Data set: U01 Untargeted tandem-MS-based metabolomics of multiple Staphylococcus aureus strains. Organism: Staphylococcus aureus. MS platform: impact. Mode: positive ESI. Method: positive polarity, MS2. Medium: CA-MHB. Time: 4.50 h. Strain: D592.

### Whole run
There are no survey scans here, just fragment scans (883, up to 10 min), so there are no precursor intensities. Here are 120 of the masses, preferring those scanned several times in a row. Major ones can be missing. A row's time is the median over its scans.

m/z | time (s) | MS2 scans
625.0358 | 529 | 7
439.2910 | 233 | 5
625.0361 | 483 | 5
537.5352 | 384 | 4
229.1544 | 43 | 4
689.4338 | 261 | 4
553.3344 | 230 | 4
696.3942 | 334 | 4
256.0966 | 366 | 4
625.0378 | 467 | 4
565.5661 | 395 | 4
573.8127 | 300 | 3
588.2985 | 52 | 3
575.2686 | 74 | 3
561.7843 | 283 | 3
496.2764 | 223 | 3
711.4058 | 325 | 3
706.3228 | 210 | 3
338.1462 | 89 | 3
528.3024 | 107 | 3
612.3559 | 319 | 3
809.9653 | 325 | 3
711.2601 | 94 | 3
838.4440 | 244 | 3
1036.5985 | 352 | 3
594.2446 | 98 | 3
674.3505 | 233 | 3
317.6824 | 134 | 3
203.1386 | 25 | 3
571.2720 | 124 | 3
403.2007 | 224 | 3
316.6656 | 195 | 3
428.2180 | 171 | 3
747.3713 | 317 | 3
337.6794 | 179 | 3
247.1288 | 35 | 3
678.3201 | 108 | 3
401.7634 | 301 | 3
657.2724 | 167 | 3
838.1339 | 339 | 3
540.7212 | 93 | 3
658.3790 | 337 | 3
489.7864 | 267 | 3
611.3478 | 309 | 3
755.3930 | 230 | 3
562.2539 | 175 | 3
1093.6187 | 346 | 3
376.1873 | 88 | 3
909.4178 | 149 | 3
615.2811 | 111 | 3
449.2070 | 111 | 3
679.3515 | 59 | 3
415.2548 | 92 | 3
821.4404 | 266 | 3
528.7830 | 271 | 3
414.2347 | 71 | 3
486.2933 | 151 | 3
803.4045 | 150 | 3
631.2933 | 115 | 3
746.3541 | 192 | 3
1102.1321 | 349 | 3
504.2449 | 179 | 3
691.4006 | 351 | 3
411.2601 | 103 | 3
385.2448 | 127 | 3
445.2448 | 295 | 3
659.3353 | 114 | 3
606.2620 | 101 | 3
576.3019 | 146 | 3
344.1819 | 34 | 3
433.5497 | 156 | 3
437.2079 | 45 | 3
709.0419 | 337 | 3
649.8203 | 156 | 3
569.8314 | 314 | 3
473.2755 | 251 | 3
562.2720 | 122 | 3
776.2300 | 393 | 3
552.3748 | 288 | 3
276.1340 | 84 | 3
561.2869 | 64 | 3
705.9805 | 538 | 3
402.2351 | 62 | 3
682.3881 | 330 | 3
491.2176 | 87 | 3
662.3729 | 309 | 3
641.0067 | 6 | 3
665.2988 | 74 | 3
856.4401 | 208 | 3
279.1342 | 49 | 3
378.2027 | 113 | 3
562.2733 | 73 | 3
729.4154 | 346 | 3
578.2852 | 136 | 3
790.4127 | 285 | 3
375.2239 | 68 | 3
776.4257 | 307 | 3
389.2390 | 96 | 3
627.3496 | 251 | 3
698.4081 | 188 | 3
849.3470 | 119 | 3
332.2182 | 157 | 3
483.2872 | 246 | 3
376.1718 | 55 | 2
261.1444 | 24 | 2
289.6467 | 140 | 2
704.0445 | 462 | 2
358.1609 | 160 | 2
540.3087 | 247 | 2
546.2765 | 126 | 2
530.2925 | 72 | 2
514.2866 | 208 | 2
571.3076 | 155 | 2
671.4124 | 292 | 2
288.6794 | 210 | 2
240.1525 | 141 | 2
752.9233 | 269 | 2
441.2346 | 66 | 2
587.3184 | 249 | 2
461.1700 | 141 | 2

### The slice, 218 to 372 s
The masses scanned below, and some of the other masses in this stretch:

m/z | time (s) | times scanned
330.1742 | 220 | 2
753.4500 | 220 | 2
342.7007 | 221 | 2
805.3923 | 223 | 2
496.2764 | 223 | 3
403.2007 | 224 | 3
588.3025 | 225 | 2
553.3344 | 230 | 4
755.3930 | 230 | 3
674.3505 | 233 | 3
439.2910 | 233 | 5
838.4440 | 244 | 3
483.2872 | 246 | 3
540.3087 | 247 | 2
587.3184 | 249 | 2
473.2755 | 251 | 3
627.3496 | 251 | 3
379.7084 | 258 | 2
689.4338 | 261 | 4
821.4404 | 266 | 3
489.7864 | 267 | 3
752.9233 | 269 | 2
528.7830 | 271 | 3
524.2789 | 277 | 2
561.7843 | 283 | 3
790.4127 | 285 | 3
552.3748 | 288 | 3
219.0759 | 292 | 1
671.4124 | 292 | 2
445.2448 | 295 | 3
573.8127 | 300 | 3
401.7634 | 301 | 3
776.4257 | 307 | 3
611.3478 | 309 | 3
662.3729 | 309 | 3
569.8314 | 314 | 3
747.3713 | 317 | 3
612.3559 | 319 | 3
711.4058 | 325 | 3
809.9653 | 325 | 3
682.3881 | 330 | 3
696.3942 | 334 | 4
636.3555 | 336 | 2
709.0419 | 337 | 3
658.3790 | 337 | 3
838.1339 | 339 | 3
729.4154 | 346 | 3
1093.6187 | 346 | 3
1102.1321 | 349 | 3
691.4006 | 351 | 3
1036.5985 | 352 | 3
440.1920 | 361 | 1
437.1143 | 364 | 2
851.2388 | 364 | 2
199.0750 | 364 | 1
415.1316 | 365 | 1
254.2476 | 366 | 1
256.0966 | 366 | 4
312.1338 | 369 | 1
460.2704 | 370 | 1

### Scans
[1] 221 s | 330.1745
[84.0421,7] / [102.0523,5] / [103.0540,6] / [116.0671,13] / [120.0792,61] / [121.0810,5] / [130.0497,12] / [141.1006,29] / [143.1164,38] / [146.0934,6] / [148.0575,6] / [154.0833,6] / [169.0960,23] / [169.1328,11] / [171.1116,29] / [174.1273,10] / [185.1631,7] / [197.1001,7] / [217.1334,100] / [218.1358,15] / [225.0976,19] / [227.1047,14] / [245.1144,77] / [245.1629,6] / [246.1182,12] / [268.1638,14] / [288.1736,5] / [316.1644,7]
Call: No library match. No formula scored well. Small ions: 174.1273 C12H16N+, 130.0497 C5H8NO3+, 103.0540 C8H7+.

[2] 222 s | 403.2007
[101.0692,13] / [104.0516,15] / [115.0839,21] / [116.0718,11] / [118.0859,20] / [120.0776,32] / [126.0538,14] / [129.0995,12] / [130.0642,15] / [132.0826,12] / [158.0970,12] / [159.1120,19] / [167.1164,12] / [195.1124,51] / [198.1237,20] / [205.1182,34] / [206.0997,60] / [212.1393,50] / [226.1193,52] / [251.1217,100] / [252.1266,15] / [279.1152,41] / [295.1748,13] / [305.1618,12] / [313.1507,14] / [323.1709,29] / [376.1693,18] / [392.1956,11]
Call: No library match. No formula scored well. Small ions: 130.0642 C9H8N+, 118.0859 C5H12NO2+, 101.0692 C4H9N2O+.

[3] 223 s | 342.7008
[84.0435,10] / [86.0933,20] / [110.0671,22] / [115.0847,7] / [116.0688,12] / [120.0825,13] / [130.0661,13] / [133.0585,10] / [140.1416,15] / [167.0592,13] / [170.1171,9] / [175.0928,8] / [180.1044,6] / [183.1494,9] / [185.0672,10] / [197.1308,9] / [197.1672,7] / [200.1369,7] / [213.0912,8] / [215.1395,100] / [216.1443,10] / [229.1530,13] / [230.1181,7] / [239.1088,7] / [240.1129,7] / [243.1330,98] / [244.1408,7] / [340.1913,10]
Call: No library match. No formula scored well. Small ions: 140.1416 C9H18N+, 116.0688 C5H10NO2+, 115.0847 C5H11N2O+.

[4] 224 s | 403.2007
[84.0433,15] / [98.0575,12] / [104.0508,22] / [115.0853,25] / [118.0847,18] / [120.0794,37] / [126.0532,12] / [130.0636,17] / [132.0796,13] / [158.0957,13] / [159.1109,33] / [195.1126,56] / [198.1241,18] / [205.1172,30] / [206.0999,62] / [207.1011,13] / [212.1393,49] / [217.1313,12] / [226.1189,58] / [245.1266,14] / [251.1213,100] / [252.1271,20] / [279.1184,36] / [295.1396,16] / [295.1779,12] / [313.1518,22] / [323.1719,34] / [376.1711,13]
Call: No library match. No formula scored well. Small ions: 158.0957 C11H12N+, 118.0847 C5H12NO2+, 115.0853 C5H11N2O+.

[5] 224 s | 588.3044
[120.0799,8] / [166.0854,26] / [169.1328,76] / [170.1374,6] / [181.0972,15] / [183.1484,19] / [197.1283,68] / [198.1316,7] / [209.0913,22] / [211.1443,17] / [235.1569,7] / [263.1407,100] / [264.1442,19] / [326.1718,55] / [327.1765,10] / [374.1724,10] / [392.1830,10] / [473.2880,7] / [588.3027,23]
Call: [M+H]+ of C29H41N5O8; probably CC(C)C(NC(=O)C1CCCN1)C(=O)NC(CCC(=O)O)C(=O)N1CCCC1C(=O)NC(Cc1ccccc1)C(=O)O or a near isomer. (p = 0.79).
Assigned peaks: 120.0799: C8H10N+; 166.0854: C9H12NO2+; 169.1328: C9H17N2O+; 181.0972: C9H13N2O2+; 183.1484: C10H19N2O+; 197.1283: C10H17N2O2+; 209.0913: C10H13N2O3+; 211.1443: C11H19N2O2+; 263.1407: C19H19O+; 374.1724: C19H24N3O5+; 588.3027: C29H42N5O8+ precursor

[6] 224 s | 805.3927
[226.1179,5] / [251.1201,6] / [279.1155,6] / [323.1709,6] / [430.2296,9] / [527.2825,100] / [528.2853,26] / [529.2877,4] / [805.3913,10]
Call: C37H57N8O10S+; most likely C37H56N8O10S as [M+H]+. No structure assigned. (p = 0.86).
Assigned peaks: 226.1179: C10H16N3O3+; 805.3913: C37H57N8O10S+ precursor
Candidates for C37H56N8O10S [M+H]+, with the chance of each: CSCCC(N)C(=O)NC(Cc1ccccc1)C(=O)N1CCCC1C(=O)N1CCCC1C(=O)NC(CCC(N)=O)C(=O)NC(CO)C(=O)NC(C(=O)O)C(C)C (in silico) 0.21; none of these 0.79

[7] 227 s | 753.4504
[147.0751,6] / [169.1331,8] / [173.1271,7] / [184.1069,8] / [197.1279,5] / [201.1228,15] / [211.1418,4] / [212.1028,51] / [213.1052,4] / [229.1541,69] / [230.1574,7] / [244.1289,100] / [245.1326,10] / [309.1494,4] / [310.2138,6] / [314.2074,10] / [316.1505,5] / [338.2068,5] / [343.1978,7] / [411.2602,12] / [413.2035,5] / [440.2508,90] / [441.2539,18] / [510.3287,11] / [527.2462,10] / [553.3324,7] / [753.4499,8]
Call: C35H61N8O10+; most likely C35H60N8O10 as [M+H]+. No structure assigned. (p = 0.81).
Assigned peaks: 147.0751: C5H11N2O3+; 169.1331: C9H17N2O+; 173.1271: C8H17N2O2+; 184.1069: C8H14N3O2+; 197.1279: C10H17N2O2+; 201.1228: C9H17N2O3+; 212.1028: C9H14N3O3+; 229.1541: C11H21N2O3+; 310.2138: C21H28NO+; 527.2462: C22H35N6O9+; 753.4499: C35H61N8O10+ precursor

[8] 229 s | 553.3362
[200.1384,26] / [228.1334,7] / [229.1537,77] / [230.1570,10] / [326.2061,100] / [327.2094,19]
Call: Tentatively CCC(C)C(NC(=O)C(N)CC(N)=O)C(=O)N1CCCC1C(=O)N1CCCC1C(=O)NC(CC(C)C)C(=O)O or a related isomer (C26H44N6O7, [M+H]+). This scan alone may not settle the call. (p = 0.52).
Assigned peaks: 200.1384: C9H18N3O2+; 228.1334: C10H18N3O3+; 229.1537: C11H21N2O3+; 326.2061: C16H28N3O4+

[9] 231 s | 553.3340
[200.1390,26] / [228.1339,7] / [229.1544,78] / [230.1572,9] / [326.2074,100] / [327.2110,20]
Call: Tentatively CCC(C)C(NC(=O)C(N)CC(N)=O)C(=O)N1CCCC1C(=O)N1CCCC1C(=O)NC(CC(C)C)C(=O)O or a related isomer (C26H44N6O7, [M+H]+). (p = 0.52).
Assigned peaks: 200.1390: C9H18N3O2+; 228.1339: C10H18N3O3+; 229.1544: C11H21N2O3+

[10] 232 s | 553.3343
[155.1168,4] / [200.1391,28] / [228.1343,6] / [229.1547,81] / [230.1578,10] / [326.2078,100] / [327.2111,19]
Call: Tentatively CCC(C)C(NC(=O)C(N)CC(N)=O)C(=O)N1CCCC1C(=O)N1CCCC1C(=O)NC(CC(C)C)C(=O)O or a related isomer (C26H44N6O7, [M+H]+). (p = 0.52).
Assigned peaks: 155.1168: C8H15N2O+; 200.1391: C9H18N3O2+; 228.1343: C10H18N3O3+; 229.1547: C11H21N2O3+

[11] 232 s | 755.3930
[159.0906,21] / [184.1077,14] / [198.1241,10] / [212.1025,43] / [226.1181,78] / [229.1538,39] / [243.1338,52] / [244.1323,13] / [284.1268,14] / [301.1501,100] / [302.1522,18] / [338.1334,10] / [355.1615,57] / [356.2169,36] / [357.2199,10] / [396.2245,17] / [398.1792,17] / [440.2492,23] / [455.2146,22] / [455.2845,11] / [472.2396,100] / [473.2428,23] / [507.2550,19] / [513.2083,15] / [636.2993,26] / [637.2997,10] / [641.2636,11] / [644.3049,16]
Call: C33H55N8O12+; most likely C33H54N8O12 as [M+H]+. No structure assigned. This scan alone may not settle the call. (p = 0.76).
Assigned peaks: 159.0906: C10H11N2+; 184.1077: C8H14N3O2+; 212.1025: C9H14N3O3+; 226.1181: C10H16N3O3+; 229.1538: C11H21N2O3+; 244.1323: C15H18NO2+; 284.1268: C17H18NO3+

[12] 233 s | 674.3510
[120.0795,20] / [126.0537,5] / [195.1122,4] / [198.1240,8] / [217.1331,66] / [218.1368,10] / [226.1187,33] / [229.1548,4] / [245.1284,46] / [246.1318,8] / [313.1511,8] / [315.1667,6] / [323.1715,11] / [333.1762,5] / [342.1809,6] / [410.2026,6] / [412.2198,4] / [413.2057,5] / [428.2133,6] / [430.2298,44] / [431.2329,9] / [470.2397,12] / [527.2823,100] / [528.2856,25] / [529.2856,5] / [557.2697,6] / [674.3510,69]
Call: [M+H]+ of C32H47N7O9; probably CC(C)C(NC(=O)C(CO)NC(=O)C(CCC(N)=O)NC(=O)C1CCCN1C(=O)C1CCCN1C(=O)C(N)Cc1ccccc1)C(=O)O or a near isomer. (p = 0.74).
Assigned peaks: 120.0795: C8H10N+; 126.0537: C6H8NO2+; 195.1122: C10H15N2O2+; 217.1331: C13H17N2O+; 229.1548: C11H21N2O3+; 245.1284: C14H17N2O2+; 333.1762: C13H25N4O6+; 413.2057: C23H29N2O5+; 674.3510: C32H48N7O9+ precursor

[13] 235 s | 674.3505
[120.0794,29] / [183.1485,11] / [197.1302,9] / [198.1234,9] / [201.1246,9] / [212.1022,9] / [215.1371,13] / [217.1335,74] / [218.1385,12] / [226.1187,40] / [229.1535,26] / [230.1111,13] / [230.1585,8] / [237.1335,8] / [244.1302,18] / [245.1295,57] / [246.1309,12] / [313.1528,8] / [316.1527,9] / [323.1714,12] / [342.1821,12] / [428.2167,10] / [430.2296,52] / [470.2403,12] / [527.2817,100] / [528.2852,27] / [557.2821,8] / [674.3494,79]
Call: [M+H]+ of C32H47N7O9; probably CC(C)C(NC(=O)C(CO)NC(=O)C(CCC(N)=O)NC(=O)C1CCCN1C(=O)C1CCCN1C(=O)C(N)Cc1ccccc1)C(=O)O or a near isomer. (p = 0.72).
Assigned peaks: 120.0794: C8H10N+; 183.1485: C10H19N2O+; 197.1302: C15H17+; 198.1234: C9H16N3O2+; 212.1022: C9H14N3O3+; 215.1371: C10H19N2O3+; 217.1335: C13H17N2O+; 229.1535: C11H21N2O3+; 245.1295: C19H17+; 313.1528: C18H21N2O3+; 428.2167: C23H30N3O5+; 674.3494: C32H48N7O9+ precursor

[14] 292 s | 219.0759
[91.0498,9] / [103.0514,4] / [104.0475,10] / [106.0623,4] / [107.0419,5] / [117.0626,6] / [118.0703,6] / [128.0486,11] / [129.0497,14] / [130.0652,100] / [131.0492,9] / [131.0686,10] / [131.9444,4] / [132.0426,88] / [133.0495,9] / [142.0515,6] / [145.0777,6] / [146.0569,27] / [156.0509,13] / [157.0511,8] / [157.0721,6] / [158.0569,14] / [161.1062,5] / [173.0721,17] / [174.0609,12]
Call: The ion is C11H11N2O3+. (p = 1.00).
Assigned peaks: 128.0486: C9H6N+ (loss of C2H5NO3); 130.0652: C9H8N+ (loss of C2H3NO3); 131.0492: C9H7O+ (loss of C2H4N2O2); 132.0426: C8H6NO+ (loss of C3H5NO2)

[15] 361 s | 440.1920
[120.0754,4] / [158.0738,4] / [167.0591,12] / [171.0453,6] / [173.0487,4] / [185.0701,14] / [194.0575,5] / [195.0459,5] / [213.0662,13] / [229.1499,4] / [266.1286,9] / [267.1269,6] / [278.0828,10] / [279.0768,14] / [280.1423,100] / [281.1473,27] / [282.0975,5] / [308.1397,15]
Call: C22H26N5O5+; most likely C22H25N5O5 as [M+H]+. No structure assigned. This scan alone may not settle the call. (p = 0.74).
Assigned peaks: 120.0754: C3H10N3O2+; 167.0591: C11H7N2+; 185.0701: C11H9N2O+; 213.0662: C12H9N2O2+; 266.1286: C16H16N3O+; 280.1423: C17H18N3O+; 282.0975: C14H12N5O2+; 308.1397: C18H18N3O2+
Candidates for C22H25N5O5 [M+H]+, with the chance of each: CC(C)CC(NC(=O)c1cc2c(cn1)[nH]c1ccccc12)C(=O)NC(CC(N)=O)C(=O)O (in silico) 0.13; none of these 0.87

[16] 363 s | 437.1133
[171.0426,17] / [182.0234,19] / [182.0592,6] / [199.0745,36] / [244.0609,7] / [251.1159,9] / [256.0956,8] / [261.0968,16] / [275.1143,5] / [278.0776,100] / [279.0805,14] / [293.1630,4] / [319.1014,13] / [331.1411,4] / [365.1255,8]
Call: The ion is C21H22N2NaO5S+. (p = 1.00).
Assigned peaks: 261.0968: C15H14N2NaO+; 365.1255: C19H22N2NaO2S+ (loss of C2O3)

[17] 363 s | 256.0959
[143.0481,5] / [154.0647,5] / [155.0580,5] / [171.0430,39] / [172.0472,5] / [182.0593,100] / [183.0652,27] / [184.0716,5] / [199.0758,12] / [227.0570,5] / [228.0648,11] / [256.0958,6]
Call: The ion is C15H14NO3+. (p = 0.99).
Assigned peaks: 143.0481: C10H7O+; 154.0647: C11H8N+; 171.0430: C11H7O2+ (loss of C4H7NO); 182.0593: C12H8NO+ (loss of C3H6O2); 199.0758: C13H11O2+ (loss of C2H3NO); 228.0648: C13H10NO3+ (loss of C2H4); 256.0958: C15H14NO3+ precursor

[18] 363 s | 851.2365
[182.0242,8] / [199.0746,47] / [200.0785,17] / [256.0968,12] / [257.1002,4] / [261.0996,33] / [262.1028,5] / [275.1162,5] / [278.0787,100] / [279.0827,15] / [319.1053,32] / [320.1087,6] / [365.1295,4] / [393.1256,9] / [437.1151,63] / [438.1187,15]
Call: The ion is C42H44N4NaO10S2+. (p = 1.00) Likely class: Carboxylic acids and derivatives.

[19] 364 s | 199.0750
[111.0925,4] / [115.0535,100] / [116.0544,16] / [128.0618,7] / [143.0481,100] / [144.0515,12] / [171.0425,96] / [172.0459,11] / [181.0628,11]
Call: The ion is C13H11O2+. (p = 1.00).
Assigned peaks: 115.0535: C9H7+ (loss of C4H4O2); 143.0481: C10H7O+ (loss of C3H4O); 171.0425: C11H7O2+ (loss of C2H4); 181.0628: C13H9O+ (loss of H2O)
Candidates for C13H12O3 [M+H-H2O]+, with the chance of each: 2-ethoxynaphthalene-1-carboxylic acid, CCOc1ccc2ccccc2c1C(=O)O 0.43; 1-ethoxynaphthalene-2-carboxylic acid, CCOc1c(C(=O)O)ccc2ccccc12 0.05; none of these 0.52

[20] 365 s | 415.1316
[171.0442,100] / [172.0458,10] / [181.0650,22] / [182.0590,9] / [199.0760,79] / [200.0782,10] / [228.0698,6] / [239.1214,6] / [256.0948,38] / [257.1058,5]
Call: C21H22N2O5S, [M+H]+: nafcillin or an isomer (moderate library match). CCOc1ccc2ccccc2c1C(=O)NC1C(=O)N2C1SC(C)(C)C2C(=O)O.
Assigned peaks: 171.0442: C11H7O2+; 181.0650: C13H9O+; 182.0590: C12H8NO+; 256.0948: C15H14NO3+

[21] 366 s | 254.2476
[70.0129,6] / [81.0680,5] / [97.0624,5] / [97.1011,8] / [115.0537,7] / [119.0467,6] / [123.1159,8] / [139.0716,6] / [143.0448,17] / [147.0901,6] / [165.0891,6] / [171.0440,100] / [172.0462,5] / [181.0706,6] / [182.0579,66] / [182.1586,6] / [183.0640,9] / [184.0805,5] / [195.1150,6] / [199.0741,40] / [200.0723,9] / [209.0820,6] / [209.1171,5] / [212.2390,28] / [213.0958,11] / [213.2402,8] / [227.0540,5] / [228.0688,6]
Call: Best ion formula, uncertain: C16H32NO+. Possibly formed in the source. Much of the strong signal is not assigned to this ion.

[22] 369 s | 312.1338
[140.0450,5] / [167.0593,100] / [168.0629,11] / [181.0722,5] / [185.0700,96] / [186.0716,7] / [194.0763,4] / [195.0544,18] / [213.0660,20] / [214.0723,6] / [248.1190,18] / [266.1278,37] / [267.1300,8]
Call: The ion is C17H18N3O3+. (p = 1.00).
Assigned peaks: 140.0450: C5H6N3O2+; 167.0593: C11H7N2+; 185.0700: C11H9N2O+; 195.0544: C12H7N2O+; 213.0660: C12H9N2O2+ (loss of C5H9NO); 248.1190: C16H14N3+ (loss of CH2O2 + H2O); 266.1278: C16H16N3O+ (loss of CH2O2)

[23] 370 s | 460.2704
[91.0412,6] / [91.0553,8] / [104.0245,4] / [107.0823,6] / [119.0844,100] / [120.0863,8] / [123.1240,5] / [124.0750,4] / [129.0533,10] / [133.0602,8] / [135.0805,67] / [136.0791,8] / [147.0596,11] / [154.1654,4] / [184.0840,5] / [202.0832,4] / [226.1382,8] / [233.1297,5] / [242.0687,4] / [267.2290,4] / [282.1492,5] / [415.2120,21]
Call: Best ion formula, uncertain: C26H38NO6+. (p = 0.81).
Assigned peaks: 119.0844: C9H11+; 124.0750: C7H10NO+; 129.0533: C6H9O3+; 135.0805: C9H11O+; 233.1297: C18H17+; 267.2290: C17H31O2+; 282.1492: C18H20NO2+; 415.2120: C24H31O6+ (loss of C2H7N)

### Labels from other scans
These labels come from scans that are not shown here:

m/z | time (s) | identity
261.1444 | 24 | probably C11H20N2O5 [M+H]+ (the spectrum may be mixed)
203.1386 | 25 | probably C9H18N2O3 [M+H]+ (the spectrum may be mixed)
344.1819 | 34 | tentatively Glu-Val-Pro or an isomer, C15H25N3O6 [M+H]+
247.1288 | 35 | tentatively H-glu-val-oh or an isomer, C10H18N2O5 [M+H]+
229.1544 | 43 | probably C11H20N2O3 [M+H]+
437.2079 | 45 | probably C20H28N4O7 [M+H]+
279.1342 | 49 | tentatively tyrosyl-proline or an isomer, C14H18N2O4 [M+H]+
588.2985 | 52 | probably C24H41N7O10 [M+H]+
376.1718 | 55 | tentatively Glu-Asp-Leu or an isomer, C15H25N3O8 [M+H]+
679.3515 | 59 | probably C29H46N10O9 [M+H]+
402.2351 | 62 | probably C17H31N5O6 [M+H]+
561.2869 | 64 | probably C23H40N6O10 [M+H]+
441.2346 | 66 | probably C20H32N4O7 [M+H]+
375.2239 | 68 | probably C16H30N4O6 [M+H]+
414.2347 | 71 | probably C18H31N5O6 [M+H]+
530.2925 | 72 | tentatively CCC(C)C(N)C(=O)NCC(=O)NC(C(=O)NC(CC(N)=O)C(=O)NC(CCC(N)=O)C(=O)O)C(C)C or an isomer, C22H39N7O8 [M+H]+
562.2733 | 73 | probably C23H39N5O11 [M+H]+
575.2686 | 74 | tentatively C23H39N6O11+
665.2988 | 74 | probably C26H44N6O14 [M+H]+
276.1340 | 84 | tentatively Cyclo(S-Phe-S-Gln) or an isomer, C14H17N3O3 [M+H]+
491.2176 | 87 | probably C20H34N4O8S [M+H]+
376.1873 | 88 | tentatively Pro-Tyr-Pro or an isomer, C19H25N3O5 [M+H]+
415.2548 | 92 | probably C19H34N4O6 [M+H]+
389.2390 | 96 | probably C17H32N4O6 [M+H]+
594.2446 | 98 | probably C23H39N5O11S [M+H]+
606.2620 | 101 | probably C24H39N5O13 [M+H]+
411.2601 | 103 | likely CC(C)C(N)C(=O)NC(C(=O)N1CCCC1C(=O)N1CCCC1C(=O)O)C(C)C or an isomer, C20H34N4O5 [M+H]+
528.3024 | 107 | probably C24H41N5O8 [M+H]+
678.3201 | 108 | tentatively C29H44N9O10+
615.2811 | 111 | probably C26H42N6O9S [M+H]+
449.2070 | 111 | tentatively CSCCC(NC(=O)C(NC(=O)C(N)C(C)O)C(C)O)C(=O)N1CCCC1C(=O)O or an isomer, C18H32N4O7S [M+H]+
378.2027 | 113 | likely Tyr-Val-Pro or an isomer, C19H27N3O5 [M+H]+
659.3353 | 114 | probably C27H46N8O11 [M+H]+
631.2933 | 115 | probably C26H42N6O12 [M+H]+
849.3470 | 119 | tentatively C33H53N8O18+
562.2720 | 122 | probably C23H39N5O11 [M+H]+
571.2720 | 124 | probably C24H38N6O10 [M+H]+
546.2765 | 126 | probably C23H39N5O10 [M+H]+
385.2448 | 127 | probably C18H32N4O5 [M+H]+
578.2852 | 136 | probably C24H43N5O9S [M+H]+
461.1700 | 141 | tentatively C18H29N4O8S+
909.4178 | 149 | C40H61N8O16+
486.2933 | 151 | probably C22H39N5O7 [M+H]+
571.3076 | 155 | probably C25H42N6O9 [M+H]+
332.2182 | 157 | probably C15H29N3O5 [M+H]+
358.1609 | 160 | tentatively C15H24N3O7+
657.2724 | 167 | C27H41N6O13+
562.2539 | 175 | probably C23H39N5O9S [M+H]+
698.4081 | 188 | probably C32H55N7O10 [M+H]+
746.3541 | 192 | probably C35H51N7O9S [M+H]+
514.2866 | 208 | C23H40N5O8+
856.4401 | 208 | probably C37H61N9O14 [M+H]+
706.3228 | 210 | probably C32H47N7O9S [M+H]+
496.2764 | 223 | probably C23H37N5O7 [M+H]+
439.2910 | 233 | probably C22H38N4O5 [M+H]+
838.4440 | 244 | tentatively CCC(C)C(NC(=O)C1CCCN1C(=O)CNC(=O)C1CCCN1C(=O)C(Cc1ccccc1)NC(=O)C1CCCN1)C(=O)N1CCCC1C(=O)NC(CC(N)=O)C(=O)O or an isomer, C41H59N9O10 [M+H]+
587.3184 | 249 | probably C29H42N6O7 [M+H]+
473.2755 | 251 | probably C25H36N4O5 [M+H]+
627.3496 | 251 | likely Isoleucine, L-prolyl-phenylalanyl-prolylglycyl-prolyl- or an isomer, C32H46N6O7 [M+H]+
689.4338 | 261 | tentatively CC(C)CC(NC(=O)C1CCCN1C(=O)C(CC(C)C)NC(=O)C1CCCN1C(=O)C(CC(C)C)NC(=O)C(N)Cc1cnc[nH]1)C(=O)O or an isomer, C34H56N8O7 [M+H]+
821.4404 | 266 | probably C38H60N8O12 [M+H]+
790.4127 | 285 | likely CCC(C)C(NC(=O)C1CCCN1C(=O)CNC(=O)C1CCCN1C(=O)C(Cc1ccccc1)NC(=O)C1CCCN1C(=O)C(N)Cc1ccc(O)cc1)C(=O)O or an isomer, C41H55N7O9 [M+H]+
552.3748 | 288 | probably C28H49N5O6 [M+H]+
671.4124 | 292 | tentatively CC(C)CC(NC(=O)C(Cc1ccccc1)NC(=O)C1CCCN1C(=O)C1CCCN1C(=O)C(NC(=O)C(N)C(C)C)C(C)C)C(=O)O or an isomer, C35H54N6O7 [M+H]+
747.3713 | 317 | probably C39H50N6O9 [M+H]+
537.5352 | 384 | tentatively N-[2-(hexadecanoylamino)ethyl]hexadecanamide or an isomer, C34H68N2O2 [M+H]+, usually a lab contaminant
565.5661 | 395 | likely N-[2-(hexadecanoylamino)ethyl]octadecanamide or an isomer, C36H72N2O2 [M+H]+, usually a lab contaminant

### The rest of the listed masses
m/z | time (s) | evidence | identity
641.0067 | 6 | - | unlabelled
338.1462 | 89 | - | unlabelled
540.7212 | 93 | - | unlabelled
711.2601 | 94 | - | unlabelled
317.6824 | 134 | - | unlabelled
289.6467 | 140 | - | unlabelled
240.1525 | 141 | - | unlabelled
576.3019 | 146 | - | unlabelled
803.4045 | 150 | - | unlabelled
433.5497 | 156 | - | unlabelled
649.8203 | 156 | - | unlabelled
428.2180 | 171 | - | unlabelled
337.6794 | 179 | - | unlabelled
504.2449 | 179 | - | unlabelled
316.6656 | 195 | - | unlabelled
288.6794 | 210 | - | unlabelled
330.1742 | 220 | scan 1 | unlabelled
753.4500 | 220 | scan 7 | probably C35H60N8O10 [M+H]+
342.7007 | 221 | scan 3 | unlabelled
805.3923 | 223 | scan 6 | probably C37H56N8O10S [M+H]+
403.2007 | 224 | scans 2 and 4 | unlabelled
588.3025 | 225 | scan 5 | likely CC(C)C(NC(=O)C1CCCN1)C(=O)NC(CCC(=O)O)C(=O)N1CCCC1C(=O)NC(Cc1ccccc1)C(=O)O or an isomer, C29H41N5O8 [M+H]+
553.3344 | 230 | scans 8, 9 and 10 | tentatively CCC(C)C(NC(=O)C(N)CC(N)=O)C(=O)N1CCCC1C(=O)N1CCCC1C(=O)NC(CC(C)C)C(=O)O or an isomer, C26H44N6O7 [M+H]+
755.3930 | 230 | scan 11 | probably C33H54N8O12 [M+H]+
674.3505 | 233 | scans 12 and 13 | likely CC(C)C(NC(=O)C(CO)NC(=O)C(CCC(N)=O)NC(=O)C1CCCN1C(=O)C1CCCN1C(=O)C(N)Cc1ccccc1)C(=O)O or an isomer, C32H47N7O9 [M+H]+
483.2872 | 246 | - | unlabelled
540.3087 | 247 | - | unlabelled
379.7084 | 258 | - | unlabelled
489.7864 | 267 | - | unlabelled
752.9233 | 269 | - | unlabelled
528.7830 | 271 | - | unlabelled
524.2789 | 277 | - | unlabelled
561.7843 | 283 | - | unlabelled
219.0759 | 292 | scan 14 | C11H11N2O3+
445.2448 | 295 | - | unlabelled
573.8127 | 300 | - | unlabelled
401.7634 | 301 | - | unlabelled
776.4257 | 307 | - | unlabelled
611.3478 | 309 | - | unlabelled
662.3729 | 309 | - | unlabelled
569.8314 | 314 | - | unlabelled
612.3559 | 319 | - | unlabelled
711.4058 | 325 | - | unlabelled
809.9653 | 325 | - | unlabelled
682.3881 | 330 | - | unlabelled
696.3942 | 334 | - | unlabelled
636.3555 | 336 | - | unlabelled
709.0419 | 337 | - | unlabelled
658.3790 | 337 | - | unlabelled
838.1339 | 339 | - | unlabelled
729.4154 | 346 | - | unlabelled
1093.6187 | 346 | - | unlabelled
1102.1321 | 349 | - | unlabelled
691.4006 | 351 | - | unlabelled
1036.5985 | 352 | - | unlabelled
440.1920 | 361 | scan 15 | probably C22H25N5O5 [M+H]+
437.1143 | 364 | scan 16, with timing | probably [M+Na]+ of the molecule that gives 415.1316 (tentatively nafcillin or an isomer)
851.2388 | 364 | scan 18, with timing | probably [2M+Na]+ of the molecule that gives 415.1316 (tentatively nafcillin or an isomer)
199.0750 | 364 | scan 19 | C13H11O2+
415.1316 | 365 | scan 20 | tentatively nafcillin or an isomer, C21H22N2O5S [M+H]+
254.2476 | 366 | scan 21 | tentatively C16H32NO+ (the spectrum may be mixed)
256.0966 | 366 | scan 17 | C15H14NO3+
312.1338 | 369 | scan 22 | C17H18N3O3+
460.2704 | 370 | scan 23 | tentatively C26H38NO6+
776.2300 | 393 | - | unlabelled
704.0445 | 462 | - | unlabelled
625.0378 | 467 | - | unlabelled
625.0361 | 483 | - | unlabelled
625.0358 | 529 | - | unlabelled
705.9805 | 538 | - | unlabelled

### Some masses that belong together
- At 365 s, 3 masses probably come from one molecule, tentatively nafcillin or an isomer (C21H22N2O5S): 415.1316 [M+H]+, 437.1143 [M+Na]+ and 851.2388 [2M+Na]+.